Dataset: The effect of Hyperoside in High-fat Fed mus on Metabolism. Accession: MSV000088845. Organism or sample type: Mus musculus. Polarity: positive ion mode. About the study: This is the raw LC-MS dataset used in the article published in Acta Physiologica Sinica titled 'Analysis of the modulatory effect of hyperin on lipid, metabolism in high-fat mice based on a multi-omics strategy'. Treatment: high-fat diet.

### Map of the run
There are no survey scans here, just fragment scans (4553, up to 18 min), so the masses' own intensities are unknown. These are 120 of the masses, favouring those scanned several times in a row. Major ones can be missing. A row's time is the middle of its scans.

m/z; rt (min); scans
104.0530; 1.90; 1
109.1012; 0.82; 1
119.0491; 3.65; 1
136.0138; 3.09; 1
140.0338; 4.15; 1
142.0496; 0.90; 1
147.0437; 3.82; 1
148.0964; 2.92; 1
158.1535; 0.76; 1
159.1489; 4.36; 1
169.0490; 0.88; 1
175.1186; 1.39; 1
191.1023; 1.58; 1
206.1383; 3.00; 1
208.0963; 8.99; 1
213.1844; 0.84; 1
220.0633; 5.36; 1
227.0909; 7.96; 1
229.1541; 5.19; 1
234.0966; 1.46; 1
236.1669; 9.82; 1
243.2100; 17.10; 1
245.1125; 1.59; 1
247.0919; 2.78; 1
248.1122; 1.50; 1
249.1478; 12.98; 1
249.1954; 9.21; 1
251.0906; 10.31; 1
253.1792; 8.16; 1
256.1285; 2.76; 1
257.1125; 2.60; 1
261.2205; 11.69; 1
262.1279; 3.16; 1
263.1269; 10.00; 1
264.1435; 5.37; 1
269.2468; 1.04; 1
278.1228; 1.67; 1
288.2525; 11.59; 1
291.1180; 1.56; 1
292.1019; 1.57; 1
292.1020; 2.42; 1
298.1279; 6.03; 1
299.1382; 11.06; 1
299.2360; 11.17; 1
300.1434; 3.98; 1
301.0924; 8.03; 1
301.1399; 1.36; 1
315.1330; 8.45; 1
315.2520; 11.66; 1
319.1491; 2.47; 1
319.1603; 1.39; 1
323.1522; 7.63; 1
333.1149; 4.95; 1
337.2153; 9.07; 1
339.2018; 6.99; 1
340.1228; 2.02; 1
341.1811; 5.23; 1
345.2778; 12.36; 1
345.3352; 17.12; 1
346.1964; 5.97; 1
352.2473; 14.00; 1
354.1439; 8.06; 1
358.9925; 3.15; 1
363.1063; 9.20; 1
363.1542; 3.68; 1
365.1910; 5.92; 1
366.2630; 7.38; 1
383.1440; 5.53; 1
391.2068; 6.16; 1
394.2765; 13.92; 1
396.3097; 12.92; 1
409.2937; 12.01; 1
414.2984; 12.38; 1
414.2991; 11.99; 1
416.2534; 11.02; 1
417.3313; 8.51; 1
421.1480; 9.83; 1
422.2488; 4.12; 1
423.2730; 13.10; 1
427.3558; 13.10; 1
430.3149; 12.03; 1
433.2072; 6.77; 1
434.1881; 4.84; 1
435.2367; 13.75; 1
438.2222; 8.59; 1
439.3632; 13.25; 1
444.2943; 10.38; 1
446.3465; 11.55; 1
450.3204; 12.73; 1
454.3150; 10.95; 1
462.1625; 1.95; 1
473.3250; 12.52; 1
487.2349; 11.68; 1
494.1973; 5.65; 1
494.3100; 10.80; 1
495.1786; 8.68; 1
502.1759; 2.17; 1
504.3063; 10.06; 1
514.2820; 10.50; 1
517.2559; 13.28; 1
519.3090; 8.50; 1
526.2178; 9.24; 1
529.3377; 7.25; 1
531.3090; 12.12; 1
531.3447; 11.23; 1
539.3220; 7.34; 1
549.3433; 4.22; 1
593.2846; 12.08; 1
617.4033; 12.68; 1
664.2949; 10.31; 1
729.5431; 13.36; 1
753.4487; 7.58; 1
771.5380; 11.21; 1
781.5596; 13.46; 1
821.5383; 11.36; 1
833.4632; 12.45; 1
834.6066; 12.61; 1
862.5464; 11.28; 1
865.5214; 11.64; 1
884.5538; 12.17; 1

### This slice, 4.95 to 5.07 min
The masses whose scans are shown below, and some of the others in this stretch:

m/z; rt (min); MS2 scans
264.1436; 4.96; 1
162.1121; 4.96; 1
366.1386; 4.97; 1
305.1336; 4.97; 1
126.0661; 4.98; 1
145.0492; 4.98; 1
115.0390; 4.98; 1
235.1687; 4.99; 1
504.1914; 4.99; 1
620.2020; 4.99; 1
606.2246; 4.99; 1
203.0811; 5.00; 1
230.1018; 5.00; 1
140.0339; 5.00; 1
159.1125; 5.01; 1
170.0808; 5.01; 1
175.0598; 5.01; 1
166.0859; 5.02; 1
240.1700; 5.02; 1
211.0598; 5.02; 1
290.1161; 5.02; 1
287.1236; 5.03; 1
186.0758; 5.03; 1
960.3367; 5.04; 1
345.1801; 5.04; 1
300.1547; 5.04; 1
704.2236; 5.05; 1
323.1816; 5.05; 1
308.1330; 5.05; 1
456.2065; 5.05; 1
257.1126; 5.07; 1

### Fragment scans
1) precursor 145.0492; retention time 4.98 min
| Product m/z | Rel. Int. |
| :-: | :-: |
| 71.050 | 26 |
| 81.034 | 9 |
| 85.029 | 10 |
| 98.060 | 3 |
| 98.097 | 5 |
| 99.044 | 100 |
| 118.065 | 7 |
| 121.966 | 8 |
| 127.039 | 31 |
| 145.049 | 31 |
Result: The ion is C6H9O4+.
Assigned peaks:
71.050: C4H7O+
81.034: C5H5O+
85.029: C4H5O2+
99.044: C5H7O2+
127.039: C6H7O3+
145.049: C6H9O4+ (precursor)

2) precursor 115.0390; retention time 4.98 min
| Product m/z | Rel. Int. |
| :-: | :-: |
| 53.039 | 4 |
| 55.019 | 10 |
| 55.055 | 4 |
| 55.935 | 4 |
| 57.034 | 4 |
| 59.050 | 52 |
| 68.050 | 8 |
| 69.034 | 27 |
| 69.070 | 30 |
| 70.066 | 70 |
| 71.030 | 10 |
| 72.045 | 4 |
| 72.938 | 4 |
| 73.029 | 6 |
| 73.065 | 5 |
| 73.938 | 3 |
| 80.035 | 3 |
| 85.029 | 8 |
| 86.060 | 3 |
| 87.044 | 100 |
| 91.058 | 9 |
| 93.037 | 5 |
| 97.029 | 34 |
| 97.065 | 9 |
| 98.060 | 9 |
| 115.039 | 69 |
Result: Mass differences fit H2O to 97.029, CO to 87.044, CH2O2 to 69.034. By mass alone: 97.029 C5H5O2+, 87.044 C4H7O2+, 85.029 C4H5O2+.

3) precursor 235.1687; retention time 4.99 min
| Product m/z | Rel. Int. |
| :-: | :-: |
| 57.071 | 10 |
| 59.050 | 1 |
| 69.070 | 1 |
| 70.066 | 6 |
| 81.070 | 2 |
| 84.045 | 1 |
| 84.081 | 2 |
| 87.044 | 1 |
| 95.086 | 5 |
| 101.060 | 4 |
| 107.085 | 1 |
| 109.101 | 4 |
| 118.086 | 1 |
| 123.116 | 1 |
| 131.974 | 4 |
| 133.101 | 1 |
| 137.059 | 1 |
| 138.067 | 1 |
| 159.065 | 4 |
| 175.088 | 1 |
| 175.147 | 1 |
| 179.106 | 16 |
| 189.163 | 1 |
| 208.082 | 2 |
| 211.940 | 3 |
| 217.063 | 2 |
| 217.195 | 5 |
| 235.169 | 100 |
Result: Mass differences fit C4H8 to 179.106. By mass alone: 133.101 C10H13+, 109.101 C8H13+, 107.085 C8H11+, 101.060 C5H9O2+, 95.086 C7H11+, 87.044 C4H7O2+, 84.081 C5H10N+, 81.070 C6H9+.

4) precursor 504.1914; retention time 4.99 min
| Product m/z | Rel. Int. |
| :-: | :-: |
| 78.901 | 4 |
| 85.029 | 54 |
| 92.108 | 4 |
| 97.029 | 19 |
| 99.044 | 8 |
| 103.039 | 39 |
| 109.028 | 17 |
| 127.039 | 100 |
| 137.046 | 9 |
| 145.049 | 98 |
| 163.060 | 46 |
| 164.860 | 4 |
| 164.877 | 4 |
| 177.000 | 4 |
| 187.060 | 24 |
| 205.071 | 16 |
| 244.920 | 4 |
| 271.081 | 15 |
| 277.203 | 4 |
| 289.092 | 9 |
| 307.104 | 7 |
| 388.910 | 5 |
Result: C18H34NO15+; most likely C18H30O15 as [M+NH4]+. No structure assigned.
Assigned peaks:
85.029: C4H5O2+
97.029: C5H5O2+
99.044: C5H7O2+
103.039: C4H7O3+
109.028: C6H5O2+
127.039: C6H7O3+
145.049: C6H9O4+
163.060: C6H11O5+
187.060: C8H11O5+
205.071: C8H13O6+
271.081: C12H15O7+

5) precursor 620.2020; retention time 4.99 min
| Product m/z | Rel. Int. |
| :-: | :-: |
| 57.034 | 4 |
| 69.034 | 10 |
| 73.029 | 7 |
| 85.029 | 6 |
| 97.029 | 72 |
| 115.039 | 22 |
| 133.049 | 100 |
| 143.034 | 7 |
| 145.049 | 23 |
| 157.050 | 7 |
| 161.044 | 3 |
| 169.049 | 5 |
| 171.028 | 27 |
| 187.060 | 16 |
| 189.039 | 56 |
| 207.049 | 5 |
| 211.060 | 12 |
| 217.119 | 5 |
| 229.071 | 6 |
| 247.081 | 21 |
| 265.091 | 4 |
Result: C22H38NO19+; most likely C22H34O19 as [M+NH4]+. No structure assigned.
Assigned peaks:
69.034: C4H5O+
73.029: C3H5O2+
85.029: C4H5O2+
97.029: C5H5O2+
115.039: C5H7O3+
133.049: C5H9O4+
143.034: C6H7O4+
145.049: C6H9O4+
157.050: C7H9O4+
169.049: C8H9O4+
171.028: C7H7O5+
187.060: C8H11O5+
189.039: C7H9O6+
207.049: C7H11O7+
211.060: C10H11O5+
229.071: C10H13O6+
247.081: C10H15O7+
265.091: C10H17O8+
Structure candidates for C22H34O19 [M+NH4]+, most likely first:
0.43 Ribocitrin, O=C(O)CCC(CC(=O)O)(OC1OC(CO)C(OC2OC(CO)C(O)C2OC2OC(CO)C(O)C2O)C1O)C(=O)O
0.11 O=C(O)CCC(CC(=O)O)(OC1OC(CO)C(OC2OC(CO)C(O)C2O)C1OC1OC(CO)C(O)C1O)C(=O)O
0.46 none of these

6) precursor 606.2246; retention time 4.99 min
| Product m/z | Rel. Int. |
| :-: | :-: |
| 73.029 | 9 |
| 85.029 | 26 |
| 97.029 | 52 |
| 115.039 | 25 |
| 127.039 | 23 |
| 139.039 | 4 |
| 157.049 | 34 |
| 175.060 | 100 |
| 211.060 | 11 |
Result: C22H40NO18+; most likely C22H36O18 as [M+NH4]+. No structure assigned. Class: Organooxygen compounds.
Assigned peaks:
73.029: C3H5O2+
85.029: C4H5O2+
97.029: C5H5O2+
115.039: C5H7O3+
127.039: C6H7O3+
157.049: C7H9O4+
175.060: C7H11O5+
211.060: C10H11O5+

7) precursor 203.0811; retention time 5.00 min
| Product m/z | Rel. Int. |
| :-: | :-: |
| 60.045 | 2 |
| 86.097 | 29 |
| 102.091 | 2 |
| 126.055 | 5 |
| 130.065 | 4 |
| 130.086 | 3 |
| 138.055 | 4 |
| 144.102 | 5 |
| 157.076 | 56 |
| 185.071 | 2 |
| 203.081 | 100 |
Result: The ion is C11H11N2O2+.
Assigned peaks:
126.055: C6H8NO2+
130.065: C9H8N+
138.055: C7H8NO2+
157.076: C10H9N2+
203.081: C11H11N2O2+ (precursor)
Structure candidates for C11H10N2O2 [M+H]+, most likely first:
0.06 Imino-tryptophan, N=C(Cc1c[nH]c2ccccc12)C(=O)O
0.04 1,2,3,6-tetrahydropyrrolo[3,2-e]indole-2-carboxylic acid, O=C(O)C1Cc2c(ccc3[nH]ccc23)N1
0.90 none of these

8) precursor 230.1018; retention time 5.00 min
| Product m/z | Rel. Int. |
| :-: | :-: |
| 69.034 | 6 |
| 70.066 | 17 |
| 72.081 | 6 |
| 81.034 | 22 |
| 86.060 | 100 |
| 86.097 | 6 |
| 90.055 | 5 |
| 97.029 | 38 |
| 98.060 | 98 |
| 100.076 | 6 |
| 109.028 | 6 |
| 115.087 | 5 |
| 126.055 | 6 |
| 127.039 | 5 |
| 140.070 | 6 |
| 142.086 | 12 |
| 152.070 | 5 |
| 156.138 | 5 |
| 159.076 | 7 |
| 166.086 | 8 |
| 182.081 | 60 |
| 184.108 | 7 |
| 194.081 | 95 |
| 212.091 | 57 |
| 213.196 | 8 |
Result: The ion is C10H16NO5+.
Assigned peaks:
69.034: C4H5O+
70.066: C4H8N+
72.081: C4H10N+
81.034: C5H5O+
86.060: C4H8NO+
86.097: C5H12N+
90.055: C3H8NO2+
97.029: C5H5O2+
98.060: C5H8NO+
100.076: C5H10NO+
109.028: C6H5O2+
126.055: C6H8NO2+
127.039: C6H7O3+
140.070: C7H10NO2+
142.086: C7H12NO2+
152.070: C8H10NO2+
166.086: C9H12NO2+
182.081: C9H12NO3+
194.081: C10H12NO3+
212.091: C10H14NO4+
Structure candidates for C10H17NO6 [M+H-H2O]+, most likely first:
0.21 1-[(2,3,4,5-tetrahydroxyoxan-2-yl)methyl]pyrrolidin-2-one, O=C1CCCN1CC1(O)OCC(O)C(O)C1O
0.08 O=C1CCCN1CC1(O)OC(CO)C(O)C1O (in silico)
0.71 none of these

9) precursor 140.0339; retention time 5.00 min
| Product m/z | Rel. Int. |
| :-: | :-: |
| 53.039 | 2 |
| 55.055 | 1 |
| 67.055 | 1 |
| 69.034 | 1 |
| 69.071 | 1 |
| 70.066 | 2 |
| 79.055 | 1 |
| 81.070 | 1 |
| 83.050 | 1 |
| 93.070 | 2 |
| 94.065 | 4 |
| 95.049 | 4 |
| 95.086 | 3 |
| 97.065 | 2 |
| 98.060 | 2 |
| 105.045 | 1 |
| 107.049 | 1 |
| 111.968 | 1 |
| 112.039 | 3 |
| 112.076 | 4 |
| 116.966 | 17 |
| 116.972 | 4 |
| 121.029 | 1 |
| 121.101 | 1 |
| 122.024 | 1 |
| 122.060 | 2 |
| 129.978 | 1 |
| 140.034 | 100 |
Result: C6H6NO3+; most likely C6H5NO3 as [M+H]+. No structure assigned.

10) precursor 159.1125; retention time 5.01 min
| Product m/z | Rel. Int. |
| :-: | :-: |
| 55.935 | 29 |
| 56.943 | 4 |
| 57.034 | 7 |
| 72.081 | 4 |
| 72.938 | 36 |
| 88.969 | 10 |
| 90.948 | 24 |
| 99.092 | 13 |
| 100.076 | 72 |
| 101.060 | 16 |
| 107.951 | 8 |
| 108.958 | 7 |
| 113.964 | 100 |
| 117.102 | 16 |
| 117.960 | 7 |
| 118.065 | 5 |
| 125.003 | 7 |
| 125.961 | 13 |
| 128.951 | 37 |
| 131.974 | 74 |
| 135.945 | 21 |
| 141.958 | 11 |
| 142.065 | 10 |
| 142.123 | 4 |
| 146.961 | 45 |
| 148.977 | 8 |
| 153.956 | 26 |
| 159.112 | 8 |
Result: C7H15N2O2+; most likely C7H14N2O2 as [M+H]+. No structure assigned. Much of the strong signal is not assigned to this ion.

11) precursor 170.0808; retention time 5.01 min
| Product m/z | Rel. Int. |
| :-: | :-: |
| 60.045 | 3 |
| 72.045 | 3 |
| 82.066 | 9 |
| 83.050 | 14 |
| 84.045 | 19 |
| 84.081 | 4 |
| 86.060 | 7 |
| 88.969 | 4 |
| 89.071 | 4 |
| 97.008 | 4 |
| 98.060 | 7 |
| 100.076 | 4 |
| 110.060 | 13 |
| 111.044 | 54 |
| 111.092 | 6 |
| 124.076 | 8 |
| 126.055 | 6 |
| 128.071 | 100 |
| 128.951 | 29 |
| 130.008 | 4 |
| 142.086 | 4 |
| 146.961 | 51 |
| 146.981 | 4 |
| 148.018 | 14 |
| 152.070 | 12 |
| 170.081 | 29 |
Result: The ion is C8H12NO3+.
Assigned peaks:
82.066: C5H8N+
83.050: C5H7O+
84.045: C4H6NO+
86.060: C4H8NO+
98.060: C5H8NO+
110.060: C6H8NO+
111.044: C6H7O2+
124.076: C7H10NO+
126.055: C6H8NO2+
128.071: C6H10NO2+
142.086: C7H12NO2+
152.070: C8H10NO2+
170.081: C8H12NO3+ (precursor)

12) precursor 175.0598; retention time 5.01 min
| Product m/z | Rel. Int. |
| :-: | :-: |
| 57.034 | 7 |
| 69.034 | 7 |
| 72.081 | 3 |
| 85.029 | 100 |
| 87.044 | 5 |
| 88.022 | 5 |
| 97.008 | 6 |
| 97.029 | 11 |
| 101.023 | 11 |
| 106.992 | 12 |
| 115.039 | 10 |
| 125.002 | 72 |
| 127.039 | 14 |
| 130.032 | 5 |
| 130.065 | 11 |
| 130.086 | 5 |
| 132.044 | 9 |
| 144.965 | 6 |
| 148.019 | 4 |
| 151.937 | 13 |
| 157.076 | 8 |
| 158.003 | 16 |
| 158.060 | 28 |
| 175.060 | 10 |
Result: C7H11O5+; most likely C7H10O5 as [M+H]+. No structure assigned.

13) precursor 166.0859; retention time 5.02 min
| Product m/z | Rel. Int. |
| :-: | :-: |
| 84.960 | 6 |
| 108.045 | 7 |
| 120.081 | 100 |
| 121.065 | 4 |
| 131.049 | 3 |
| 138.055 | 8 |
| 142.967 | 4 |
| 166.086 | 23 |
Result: C9H12NO2+; most likely C9H11NO2 as [M+H]+. No structure assigned.
Assigned peaks:
108.045: C6H6NO+
120.081: C8H10N+
138.055: C7H8NO2+
166.086: C9H12NO2+ (precursor)
Structure candidates for C9H11NO2 [M+H]+, most likely first:
0.37 Phenylalanine, NC(Cc1ccccc1)C(=O)O
0.63 none of these

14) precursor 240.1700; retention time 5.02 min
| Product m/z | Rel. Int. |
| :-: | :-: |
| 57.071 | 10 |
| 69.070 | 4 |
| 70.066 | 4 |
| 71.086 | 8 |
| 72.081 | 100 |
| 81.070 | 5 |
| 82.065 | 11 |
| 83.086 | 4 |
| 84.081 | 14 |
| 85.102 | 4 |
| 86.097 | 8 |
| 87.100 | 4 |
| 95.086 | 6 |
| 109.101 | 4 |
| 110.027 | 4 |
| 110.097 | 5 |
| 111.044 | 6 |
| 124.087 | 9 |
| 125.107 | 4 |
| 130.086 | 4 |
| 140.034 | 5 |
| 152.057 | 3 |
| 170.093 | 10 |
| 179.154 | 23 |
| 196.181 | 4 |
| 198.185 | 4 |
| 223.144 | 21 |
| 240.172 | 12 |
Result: The ion is C12H22N3O2+.
Assigned peaks:
57.071: C4H9+
71.086: C5H11+
72.081: C4H10N+
81.070: C6H9+
82.065: C5H8N+
83.086: C6H11+
84.081: C5H10N+
86.097: C5H12N+
95.086: C7H11+
110.097: C7H12N+
111.044: C6H7O2+
124.087: C6H10N3+
125.107: C7H13N2+
130.086: C6H12NO2+
170.093: C7H12N3O2+
179.154: C11H19N2+
223.144: C12H19N2O2+
240.172: C12H22N3O2+ (precursor)

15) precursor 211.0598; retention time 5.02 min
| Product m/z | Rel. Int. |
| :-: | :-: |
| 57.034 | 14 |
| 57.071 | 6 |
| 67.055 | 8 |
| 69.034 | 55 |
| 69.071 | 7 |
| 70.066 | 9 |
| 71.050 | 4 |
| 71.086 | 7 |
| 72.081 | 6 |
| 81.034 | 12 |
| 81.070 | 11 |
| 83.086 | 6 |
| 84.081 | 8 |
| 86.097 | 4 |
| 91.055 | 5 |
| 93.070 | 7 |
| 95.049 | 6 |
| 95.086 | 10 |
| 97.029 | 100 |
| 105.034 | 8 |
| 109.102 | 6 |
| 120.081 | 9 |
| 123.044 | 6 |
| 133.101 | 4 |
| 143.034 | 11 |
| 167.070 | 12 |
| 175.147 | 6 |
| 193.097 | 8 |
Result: Ion formula probably C10H11O5+. The call may need more than this one scan.
Assigned peaks:
57.034: C3H5O+
67.055: C5H7+
69.034: C4H5O+
81.034: C5H5O+
81.070: C6H9+
91.055: C7H7+
93.070: C7H9+
95.049: C6H7O+
95.086: C7H11+
97.029: C5H5O2+
105.034: C7H5O+
123.044: C7H7O2+
143.034: C6H7O4+
167.070: C9H11O3+

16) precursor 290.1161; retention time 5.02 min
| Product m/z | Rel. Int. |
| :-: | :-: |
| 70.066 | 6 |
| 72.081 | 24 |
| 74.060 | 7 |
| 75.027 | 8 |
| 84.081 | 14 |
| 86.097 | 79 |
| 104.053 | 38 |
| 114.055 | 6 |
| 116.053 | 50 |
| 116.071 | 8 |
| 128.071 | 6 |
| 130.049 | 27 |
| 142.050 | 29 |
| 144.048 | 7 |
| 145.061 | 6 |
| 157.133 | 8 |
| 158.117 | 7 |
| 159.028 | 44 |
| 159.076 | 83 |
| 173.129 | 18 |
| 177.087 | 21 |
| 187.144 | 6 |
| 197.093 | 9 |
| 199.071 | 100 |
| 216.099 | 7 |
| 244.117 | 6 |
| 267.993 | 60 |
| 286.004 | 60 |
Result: Ion formula probably C11H20N3O4S+. Class: Carboxylic acids and derivatives.
Assigned peaks:
70.066: C4H8N+
72.081: C4H10N+
74.060: C3H8NO+
75.027: C3H7S+
84.081: C5H10N+
86.097: C5H12N+
104.053: C4H10NS+
114.055: C5H8NO2+
116.053: C5H10NS+
116.071: C5H10NO2+
128.071: C6H10NO2+
130.049: C5H8NO3+
142.050: C6H8NO3+
144.048: C6H10NOS+
145.061: C5H9N2O3+
157.133: C8H17N2O+
158.117: C8H16NO2+
159.028: C4H5N3O4+•
159.076: C6H11N2O3+
173.129: C8H17N2O2+
177.087: C6H13N2O4+
187.144: C9H19N2O2+
197.093: C9H13N2O3+
199.071: C8H11N2O4+
216.099: C8H14N3O4+

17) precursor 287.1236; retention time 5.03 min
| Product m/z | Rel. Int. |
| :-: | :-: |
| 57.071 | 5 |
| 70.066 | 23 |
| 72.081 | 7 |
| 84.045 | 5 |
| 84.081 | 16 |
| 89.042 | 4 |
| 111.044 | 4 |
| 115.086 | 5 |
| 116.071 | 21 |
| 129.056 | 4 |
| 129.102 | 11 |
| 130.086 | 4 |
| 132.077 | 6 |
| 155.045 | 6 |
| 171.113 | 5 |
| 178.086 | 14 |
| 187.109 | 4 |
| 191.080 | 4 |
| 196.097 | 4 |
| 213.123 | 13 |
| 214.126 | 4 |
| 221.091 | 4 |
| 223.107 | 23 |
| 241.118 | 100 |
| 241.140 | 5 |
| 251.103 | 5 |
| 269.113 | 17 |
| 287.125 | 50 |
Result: Mass differences fit H2O to 269.113, CH2O2 to 241.118, CH2O2 + H2O to 223.107, C2H2O3 to 213.123. Ranked ion formulas (unconfirmed): C12H19N2O6+ 0.88. Top candidate: [M+H]+ of C12H18N2O6. Under C12H19N2O6+: peaks explained: 269.113 C12H17N2O5+, 251.103 C12H15N2O4+, 241.118 C11H17N2O4+, 223.107 C11H15N2O3+, 221.091 C11H13N2O3+, 213.123 C10H17N2O3+, 196.097 C10H14NO3+, 178.086 C10H12NO2+, 171.113 C8H15N2O2+, 155.045 C6H7N2O3+, 130.086 C6H12NO2+, 129.102 C6H13N2O+, 116.071 C5H10NO2+, 115.086 C5H11N2O+, 111.044 C6H7O2+, 84.081 C5H10N+, 84.045 C4H6NO+, 72.081 C4H10N+, 70.066 C4H8N+, 57.071 C4H9+.

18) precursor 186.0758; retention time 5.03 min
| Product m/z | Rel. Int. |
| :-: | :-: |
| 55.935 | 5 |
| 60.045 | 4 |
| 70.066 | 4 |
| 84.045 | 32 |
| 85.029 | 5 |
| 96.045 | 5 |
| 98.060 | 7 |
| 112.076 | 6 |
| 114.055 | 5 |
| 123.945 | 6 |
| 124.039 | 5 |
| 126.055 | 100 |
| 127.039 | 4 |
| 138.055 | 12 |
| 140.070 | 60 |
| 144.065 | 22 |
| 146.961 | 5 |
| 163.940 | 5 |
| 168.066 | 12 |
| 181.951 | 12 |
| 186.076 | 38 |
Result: The ion is C8H12NO4+.
Assigned peaks:
60.045: C2H6NO+
84.045: C4H6NO+
85.029: C4H5O2+
96.045: C5H6NO+
98.060: C5H8NO+
112.076: C6H10NO+
114.055: C5H8NO2+
124.039: C6H6NO2+
126.055: C6H8NO2+
138.055: C7H8NO2+
140.070: C7H10NO2+
144.065: C6H10NO3+
168.066: C8H10NO3+
186.076: C8H12NO4+ (precursor)

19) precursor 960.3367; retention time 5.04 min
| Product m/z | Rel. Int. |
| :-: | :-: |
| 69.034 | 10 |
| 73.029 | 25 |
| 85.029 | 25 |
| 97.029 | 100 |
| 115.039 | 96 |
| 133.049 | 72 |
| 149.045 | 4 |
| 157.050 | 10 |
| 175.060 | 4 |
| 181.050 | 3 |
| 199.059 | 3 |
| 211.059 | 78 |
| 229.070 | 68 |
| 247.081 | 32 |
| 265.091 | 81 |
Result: Tentatively OCC1OC(OC2C(OC3OCC(O)C(O)C3O)COC(OC3COC(OC4COC(O)C(O)C4O)C(OC4OC(CO)C(O)C4O)C3OC3OC(CO)C(O)C3O)C2O)C(O)C1O or a related isomer (C35H58O29, [M+NH4]+). Class: Organooxygen compounds.
Assigned peaks:
69.034: C4H5O+
73.029: C3H5O2+
85.029: C4H5O2+
97.029: C5H5O2+
115.039: C5H7O3+
133.049: C5H9O4+
157.050: C7H9O4+
175.060: C7H11O5+
211.059: C10H11O5+
229.070: C10H13O6+
247.081: C10H15O7+
265.091: C10H17O8+

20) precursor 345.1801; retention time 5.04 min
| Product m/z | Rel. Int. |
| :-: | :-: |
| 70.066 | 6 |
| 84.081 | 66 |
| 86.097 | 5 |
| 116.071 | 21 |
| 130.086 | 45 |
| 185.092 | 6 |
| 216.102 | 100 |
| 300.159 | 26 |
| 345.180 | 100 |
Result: The ion is C19H25N2O4+.
Assigned peaks:
70.066: C4H8N+
84.081: C5H10N+
86.097: C5H12N+
116.071: C5H10NO2+
130.086: C6H12NO2+
185.092: C8H13N2O3+
216.102: C13H14NO2+
300.159: C18H22NO3+
345.180: C19H25N2O4+ (precursor)

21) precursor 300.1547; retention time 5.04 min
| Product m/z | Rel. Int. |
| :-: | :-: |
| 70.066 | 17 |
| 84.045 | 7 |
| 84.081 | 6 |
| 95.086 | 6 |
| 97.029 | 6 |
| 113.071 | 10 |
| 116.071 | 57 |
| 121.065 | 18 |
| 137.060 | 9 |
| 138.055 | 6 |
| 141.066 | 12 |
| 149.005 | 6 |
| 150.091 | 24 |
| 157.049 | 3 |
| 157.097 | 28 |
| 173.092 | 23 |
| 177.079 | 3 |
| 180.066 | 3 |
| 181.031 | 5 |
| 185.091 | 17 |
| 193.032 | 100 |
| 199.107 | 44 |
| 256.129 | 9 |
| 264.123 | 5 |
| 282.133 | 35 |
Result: By mass alone: 173.092 C7H13N2O3+, 157.097 C7H13N2O2+, 150.091 C9H12NO+, 141.066 C6H9N2O2+, 138.055 C7H8NO2+, 137.060 C8H9O2+, 121.065 C8H9O+, 116.071 C5H10NO2+, 113.071 C5H9N2O+, 97.029 C5H5O2+, 95.086 C7H11+, 84.081 C5H10N+, 84.045 C4H6NO+.

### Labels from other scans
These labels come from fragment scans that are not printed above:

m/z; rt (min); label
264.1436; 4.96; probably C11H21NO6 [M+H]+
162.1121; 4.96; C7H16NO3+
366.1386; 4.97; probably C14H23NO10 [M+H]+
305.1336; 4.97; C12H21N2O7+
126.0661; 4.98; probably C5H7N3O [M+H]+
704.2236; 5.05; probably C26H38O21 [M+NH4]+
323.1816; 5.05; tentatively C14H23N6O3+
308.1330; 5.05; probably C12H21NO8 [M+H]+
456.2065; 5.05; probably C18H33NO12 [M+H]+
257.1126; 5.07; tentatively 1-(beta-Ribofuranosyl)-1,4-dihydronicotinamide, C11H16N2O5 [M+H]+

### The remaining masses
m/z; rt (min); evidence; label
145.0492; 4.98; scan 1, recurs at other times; C6H9O4+ (perhaps background, or a peak's tail)
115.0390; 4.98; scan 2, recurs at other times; no label (perhaps background, or a peak's tail)
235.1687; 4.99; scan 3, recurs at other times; no label (perhaps background, or a peak's tail)
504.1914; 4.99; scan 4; probably C18H30O15 [M+NH4]+
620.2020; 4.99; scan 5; probably C22H34O19 [M+NH4]+
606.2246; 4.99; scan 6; probably C22H36O18 [M+NH4]+
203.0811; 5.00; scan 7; C11H11N2O2+
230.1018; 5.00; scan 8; C10H16NO5+
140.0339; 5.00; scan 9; probably C6H5NO3 [M+H]+
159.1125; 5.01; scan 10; probably C7H14N2O2 [M+H]+ (the spectrum may be mixed)
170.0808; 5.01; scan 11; C8H12NO3+
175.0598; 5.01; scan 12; probably C7H10O5 [M+H]+
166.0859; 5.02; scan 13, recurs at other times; probably C9H11NO2 [M+H]+ (perhaps background, or a peak's tail)
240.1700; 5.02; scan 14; C12H22N3O2+
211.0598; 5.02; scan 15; tentatively C10H11O5+
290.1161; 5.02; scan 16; tentatively C11H20N3O4S+
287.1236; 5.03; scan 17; no label
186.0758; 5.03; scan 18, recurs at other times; C8H12NO4+ (perhaps background, or a peak's tail)
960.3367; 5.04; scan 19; tentatively OCC1OC(OC2C(OC3OCC(O)C(O)C3O)COC(OC3COC(OC4COC(O)C(O)C4O)C(OC4OC(CO)C(O)C4O)C3OC3OC(CO)C(O)C3O)C2O)C(O)C1O or an isomer, C35H58O29 [M+NH4]+
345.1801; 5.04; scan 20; C19H25N2O4+
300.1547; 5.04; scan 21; no label